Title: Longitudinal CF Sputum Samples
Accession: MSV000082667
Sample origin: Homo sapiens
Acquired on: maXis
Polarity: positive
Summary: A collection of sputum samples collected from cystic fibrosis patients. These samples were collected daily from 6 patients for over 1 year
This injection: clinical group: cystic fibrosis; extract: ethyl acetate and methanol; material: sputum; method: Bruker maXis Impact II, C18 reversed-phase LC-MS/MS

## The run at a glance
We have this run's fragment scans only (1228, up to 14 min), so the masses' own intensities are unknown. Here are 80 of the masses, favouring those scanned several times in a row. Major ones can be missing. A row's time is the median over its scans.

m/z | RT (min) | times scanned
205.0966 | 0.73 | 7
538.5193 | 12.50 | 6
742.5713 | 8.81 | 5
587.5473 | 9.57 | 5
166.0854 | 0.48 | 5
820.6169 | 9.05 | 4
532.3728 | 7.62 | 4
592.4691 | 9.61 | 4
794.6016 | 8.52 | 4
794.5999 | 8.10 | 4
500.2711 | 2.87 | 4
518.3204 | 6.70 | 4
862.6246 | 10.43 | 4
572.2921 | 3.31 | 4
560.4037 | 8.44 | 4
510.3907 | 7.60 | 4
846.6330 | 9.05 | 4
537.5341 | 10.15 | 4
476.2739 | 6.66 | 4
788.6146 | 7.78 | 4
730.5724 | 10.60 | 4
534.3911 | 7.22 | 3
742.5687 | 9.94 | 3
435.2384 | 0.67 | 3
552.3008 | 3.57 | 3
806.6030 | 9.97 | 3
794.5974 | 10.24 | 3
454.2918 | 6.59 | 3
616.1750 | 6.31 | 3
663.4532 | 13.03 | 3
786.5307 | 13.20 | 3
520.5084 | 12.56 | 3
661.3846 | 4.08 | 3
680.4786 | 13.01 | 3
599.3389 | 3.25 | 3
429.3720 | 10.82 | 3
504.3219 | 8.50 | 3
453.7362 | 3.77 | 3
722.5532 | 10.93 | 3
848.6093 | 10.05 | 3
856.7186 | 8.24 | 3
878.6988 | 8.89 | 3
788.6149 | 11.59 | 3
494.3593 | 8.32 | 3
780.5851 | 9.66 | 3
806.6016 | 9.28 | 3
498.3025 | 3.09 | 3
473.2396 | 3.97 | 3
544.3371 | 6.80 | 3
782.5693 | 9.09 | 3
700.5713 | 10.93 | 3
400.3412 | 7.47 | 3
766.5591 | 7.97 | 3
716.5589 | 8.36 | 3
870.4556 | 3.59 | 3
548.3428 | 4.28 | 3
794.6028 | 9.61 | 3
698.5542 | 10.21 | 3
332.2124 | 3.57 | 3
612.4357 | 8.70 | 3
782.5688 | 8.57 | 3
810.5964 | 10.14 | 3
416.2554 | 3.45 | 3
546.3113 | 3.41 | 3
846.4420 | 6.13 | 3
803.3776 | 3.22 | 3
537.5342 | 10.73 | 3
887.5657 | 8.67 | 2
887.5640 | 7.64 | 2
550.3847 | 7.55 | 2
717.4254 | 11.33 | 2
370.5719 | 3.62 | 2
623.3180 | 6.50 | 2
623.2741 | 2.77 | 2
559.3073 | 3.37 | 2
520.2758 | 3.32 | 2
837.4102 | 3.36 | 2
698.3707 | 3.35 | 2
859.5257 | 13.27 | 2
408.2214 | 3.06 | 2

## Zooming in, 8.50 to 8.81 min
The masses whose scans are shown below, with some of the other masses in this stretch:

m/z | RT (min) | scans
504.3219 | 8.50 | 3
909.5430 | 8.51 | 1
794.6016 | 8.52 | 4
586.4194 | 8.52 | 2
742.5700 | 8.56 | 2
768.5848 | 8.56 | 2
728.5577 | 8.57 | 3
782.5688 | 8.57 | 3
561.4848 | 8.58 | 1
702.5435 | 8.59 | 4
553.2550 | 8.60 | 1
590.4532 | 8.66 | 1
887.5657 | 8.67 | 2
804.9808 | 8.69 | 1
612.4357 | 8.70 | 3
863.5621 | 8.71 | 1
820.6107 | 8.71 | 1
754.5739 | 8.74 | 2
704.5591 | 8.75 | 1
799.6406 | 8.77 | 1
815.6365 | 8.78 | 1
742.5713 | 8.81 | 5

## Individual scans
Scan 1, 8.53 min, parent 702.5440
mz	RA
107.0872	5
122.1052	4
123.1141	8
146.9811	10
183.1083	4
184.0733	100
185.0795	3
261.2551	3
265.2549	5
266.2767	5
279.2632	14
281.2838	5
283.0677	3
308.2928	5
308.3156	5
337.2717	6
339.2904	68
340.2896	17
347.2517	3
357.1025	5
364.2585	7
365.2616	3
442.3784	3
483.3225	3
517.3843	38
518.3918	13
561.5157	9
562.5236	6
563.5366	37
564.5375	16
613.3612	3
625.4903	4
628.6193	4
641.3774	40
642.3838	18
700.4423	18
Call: Best ion formula, uncertain: C39H77NO7P+. Confidence 0.68. Likely class: Glycerophospholipids.
Annotated peaks: 281.2838 C19H37O+; 308.2928 C20H38NO+; 337.2717 C21H37O3+; 339.2904 C24H37N+•; 364.2585 C18H39NO4P+; 518.3918 C28H57NO5P+; 563.5366 C37H71O3+

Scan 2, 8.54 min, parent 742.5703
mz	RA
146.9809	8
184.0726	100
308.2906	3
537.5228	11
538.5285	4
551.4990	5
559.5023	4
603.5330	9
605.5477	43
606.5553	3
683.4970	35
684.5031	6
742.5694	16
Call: Likely the lipid PC O-34:3 (C42H80NO7P, [M+H]+). Confidence 0.74.
Annotated peaks: 184.0726 C5H15NO4P+; 537.5228 C35H69O3+; 551.4990 C35H67O4+; 603.5330 C39H71O4+; 605.5477 C39H73O4+; 683.4970 C39H72O7P+ loss of C3H9N; 742.5694 precursor

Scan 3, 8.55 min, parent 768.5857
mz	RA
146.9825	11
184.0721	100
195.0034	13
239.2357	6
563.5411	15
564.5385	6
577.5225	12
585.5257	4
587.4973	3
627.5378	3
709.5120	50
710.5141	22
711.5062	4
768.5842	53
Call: Best ion formula, uncertain: C44H83NO7P+. A better scan would help confirm this. Confidence 0.77.
Annotated peaks: 146.9825 C4H4O4P+; 184.0721 C5H15NO4P+; 195.0034 C5H8O6P+; 239.2357 C16H31O+; 563.5411 C40H69N+•; 709.5120 C41H74O7P+ loss of C3H9N; 768.5842 precursor

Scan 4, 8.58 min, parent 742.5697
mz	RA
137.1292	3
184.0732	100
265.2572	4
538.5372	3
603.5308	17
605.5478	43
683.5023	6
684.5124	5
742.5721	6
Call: Likely the lipid PC O-34:3 (C42H80NO7P, [M+H]+). A better scan would help confirm this. Confidence 0.71.
Annotated peaks: 184.0732 C5H15NO4P+; 603.5308 C39H71O4+; 605.5478 C39H73O4+; 742.5721 precursor

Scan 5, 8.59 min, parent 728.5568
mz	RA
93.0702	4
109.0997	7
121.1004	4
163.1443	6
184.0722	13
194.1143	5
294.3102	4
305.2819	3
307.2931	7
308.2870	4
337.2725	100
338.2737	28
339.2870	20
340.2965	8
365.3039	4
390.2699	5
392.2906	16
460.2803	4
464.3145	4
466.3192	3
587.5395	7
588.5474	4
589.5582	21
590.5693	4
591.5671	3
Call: The ion is C41H79NO7P+. Confidence 0.98. Likely class: Glycerophospholipids.
Annotated peaks: 93.0702 C7H9+; 109.0997 C8H13+; 121.1004 C9H13+; 184.0722 C5H15NO4P+; 337.2725 C21H37O3+; 339.2870 C21H39O3+; 340.2965 C24H38N+; 365.3039 C23H41O3+; 587.5395 C39H71O3+

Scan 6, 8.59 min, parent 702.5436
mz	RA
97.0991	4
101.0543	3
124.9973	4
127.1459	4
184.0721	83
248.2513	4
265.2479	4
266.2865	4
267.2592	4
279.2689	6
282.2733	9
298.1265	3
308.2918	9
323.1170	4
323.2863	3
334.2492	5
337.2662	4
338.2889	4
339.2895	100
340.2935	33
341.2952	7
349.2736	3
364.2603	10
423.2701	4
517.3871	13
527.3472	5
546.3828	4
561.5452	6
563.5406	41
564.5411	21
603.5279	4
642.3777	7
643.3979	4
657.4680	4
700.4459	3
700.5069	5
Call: The ion is C39H77NO7P+. Confidence 1.00.
Annotated peaks: 184.0721 C5H15NO4P+; 308.2918 C20H38NO+; 603.5279 C39H71O4+

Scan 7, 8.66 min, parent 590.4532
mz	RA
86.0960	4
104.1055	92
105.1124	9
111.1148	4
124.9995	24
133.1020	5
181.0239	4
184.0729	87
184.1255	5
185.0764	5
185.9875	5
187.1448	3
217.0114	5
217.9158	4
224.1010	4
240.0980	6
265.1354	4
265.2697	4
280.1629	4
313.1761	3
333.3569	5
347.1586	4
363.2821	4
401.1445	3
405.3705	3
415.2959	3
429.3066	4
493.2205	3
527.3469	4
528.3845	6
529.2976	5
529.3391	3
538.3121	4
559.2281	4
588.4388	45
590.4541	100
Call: A weak lead: LPC O-24:2, C32H64NO6P, [M+H]+. Confidence 0.51.
Annotated peaks: 86.0960 C5H12N+; 104.1055 C5H14NO+; 124.9995 C2H6O4P+; 184.0729 C5H15NO4P+; 240.0980 C8H19NO5P+; 590.4541 precursor

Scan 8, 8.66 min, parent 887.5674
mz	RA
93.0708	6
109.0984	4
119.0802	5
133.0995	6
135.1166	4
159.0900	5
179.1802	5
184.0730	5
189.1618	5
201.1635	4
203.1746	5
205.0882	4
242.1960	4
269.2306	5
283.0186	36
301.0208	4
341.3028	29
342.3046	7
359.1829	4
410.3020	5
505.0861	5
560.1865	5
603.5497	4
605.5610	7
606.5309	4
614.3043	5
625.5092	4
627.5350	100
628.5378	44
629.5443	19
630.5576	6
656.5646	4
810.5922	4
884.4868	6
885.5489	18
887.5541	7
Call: Ion C47H84O13P+, likely [M+H]+ of C47H83O13P; structure open. A better scan would help confirm this. Confidence 0.77.
Annotated peaks: 133.0995 C10H13+; 135.1166 C10H15+; 189.1618 C14H21+; 201.1635 C15H21+; 283.0186 C8H12O9P+; 341.3028 C21H41O3+; 627.5350 C41H71O4+; 629.5443 C41H73O4+

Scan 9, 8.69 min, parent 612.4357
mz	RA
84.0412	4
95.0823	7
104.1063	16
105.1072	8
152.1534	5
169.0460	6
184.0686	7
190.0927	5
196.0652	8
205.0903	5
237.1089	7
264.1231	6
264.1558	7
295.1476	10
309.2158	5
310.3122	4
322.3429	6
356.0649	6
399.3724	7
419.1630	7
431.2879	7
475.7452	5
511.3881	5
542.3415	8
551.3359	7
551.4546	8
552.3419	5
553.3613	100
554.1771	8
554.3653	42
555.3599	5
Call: Appears at about the same time as scan 7, and the two masses fit one molecule, C32H64NO6P, as [M+H]+ there and [M+Na]+ here. A weak lead: LPC O-24:2, C32H64NO6P, [M+Na]+. This ion alone may not settle the call. Confidence 0.87.
Annotated peaks: 84.0412 C2H7NNaO+; 104.1063 C5H14NO+; 264.1558 C13H23NNaO3+; 322.3429 C22H44N+; 553.3613 C29H55NaO6P+ loss of C3H9N

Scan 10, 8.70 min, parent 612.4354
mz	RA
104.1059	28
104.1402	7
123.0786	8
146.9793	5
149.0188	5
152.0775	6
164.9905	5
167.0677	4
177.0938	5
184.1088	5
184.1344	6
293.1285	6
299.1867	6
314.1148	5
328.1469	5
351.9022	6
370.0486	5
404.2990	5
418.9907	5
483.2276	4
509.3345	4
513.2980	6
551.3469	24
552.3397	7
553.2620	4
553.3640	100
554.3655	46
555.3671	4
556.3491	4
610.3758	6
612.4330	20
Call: Comes out with scan 7, and together they fit one molecule, C32H64NO6P, as [M+H]+ there and [M+Na]+ here. That would make the ion C32H64NNaO6P+.

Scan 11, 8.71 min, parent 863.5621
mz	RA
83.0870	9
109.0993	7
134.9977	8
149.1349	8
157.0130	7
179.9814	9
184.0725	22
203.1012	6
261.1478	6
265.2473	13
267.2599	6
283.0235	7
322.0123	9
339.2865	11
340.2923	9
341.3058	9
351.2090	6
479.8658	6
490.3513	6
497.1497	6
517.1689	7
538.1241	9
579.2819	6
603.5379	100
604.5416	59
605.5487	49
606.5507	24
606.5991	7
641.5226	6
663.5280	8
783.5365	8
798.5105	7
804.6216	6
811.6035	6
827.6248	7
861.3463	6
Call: Best ion formula, uncertain: C45H84O13P+. Confidence 0.75. Likely class: Glycerophospholipids.
Annotated peaks: 157.0130 C6H5O5+; 261.1478 C16H21O3+; 339.2865 C21H39O3+; 351.2090 C27H27+; 604.5416 C39H72O4+•; 605.5487 C39H73O4+; 641.5226 C38H74O5P+; 783.5365 C40H80O12P+ loss of C5H4O

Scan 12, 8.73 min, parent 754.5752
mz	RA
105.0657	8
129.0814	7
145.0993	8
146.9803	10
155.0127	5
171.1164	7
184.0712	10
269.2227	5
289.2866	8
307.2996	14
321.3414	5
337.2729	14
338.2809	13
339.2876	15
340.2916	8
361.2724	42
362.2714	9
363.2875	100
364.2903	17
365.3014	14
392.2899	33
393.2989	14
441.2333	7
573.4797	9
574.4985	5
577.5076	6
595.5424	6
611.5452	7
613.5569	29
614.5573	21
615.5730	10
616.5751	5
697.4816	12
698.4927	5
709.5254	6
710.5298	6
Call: The ion is C43H81NO7P+. Confidence 0.98.
Annotated peaks: 145.0993 C11H13+; 171.1164 C13H15+; 184.0712 C5H15NO4P+; 289.2866 C21H37+; 307.2996 C21H39O+; 337.2729 C21H37O3+; 339.2876 C21H39O3+; 361.2724 C23H37O3+; 363.2875 C23H39O3+; 365.3014 C23H41O3+; 393.2989 C24H41O4+; 595.5424 C41H71O2+; 614.5573 C37H77NO3P+

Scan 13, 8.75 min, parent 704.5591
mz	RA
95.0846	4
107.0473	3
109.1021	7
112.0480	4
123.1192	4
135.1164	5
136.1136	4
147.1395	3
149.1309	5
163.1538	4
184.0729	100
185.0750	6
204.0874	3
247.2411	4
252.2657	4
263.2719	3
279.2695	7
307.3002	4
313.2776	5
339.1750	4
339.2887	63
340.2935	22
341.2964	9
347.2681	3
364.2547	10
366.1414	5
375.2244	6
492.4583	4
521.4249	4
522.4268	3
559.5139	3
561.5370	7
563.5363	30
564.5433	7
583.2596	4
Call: The ion is C39H79NO7P+. Confidence 1.00. Likely class: Glycerophospholipids.
Annotated peaks: 135.1164 C10H15+; 149.1309 C11H17+; 184.0729 C5H15NO4P+; 339.2887 C21H39O3+; 563.5363 C37H71O3+

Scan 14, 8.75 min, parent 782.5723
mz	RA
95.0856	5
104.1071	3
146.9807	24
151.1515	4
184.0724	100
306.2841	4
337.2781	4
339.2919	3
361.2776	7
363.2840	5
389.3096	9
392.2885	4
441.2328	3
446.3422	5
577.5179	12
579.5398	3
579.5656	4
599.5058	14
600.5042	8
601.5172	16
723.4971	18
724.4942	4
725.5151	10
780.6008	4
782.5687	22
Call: The ion is C42H82NNaO8P+. Confidence 0.97.
Annotated peaks: 95.0856 C7H11+; 146.9807 C2H5NaO4P+; 363.2840 C21H40NaO3+; 577.5179 C37H69O4+; 579.5656 C38H75O3+; 782.5687 precursor

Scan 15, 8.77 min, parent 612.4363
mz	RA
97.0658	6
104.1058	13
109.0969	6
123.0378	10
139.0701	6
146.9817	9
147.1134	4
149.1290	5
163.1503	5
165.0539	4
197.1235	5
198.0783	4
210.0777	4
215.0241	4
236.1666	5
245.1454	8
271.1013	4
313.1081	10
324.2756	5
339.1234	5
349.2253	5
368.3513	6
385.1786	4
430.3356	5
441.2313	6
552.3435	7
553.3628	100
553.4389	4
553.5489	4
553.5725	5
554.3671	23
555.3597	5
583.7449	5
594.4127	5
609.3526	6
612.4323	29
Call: Comes out with scan 7, and the two masses fit one molecule, C32H64NO6P, as [M+H]+ there and [M+Na]+ here. A weak lead: LPC O-24:2, C32H64NO6P, [M+Na]+. This ion alone may not settle the call. Confidence 0.68.
Annotated peaks: 104.1058 C5H14NO+; 146.9817 C2H5NaO4P+; 165.0539 C9H9O3+; 368.3513 C23H46NO2+; 553.3628 C29H55NaO6P+ loss of C3H9N; 612.4323 precursor

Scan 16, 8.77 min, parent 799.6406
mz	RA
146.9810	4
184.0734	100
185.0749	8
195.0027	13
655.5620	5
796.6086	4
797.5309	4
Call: Likely the lipid PC O-38:3 (C46H88NO7P, [M+H]+). What was isolated is the M+1 isotope of that ion. Confidence 0.73.

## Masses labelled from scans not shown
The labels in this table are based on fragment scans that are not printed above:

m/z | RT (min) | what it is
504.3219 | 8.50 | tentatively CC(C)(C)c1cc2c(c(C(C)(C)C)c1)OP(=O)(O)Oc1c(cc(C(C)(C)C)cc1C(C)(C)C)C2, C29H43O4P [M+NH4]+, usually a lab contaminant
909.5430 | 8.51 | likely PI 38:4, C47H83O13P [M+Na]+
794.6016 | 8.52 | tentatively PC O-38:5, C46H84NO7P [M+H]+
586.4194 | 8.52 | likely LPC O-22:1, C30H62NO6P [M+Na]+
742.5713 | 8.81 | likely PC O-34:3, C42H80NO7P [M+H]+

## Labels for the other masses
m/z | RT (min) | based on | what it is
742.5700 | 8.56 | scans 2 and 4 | likely PC O-34:3, C42H80NO7P [M+H]+
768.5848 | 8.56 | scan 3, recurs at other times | tentatively C44H83NO7P+ (perhaps background, or a peak's tail)
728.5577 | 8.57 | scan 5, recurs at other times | C41H79NO7P+ (perhaps background, or a peak's tail)
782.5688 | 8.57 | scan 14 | C42H82NNaO8P+
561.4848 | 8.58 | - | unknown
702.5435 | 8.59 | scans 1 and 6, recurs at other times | tentatively C39H77NO7P+ (perhaps background, or a peak's tail)
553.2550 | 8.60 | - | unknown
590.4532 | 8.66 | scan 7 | tentatively LPC O-24:2, C32H64NO6P [M+H]+
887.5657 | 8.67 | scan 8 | probably C47H83O13P [M+H]+
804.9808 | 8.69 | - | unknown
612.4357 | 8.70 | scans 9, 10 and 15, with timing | probably [M+Na]+ of the molecule that gives 590.4532 (tentatively LPC O-24:2)
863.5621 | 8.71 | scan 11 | tentatively C45H84O13P+
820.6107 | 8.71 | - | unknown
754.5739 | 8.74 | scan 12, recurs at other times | C43H81NO7P+ (perhaps background, or a peak's tail)
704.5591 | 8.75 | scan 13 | C39H79NO7P+
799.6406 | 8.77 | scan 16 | perhaps an isotope peak of C46H89NO7P+
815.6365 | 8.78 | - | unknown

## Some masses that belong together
- At 8.66 min, 2 masses probably come from one molecule, tentatively LPC O-24:2 (C32H64NO6P): 590.4532 [M+H]+ and 612.4357 [M+Na]+.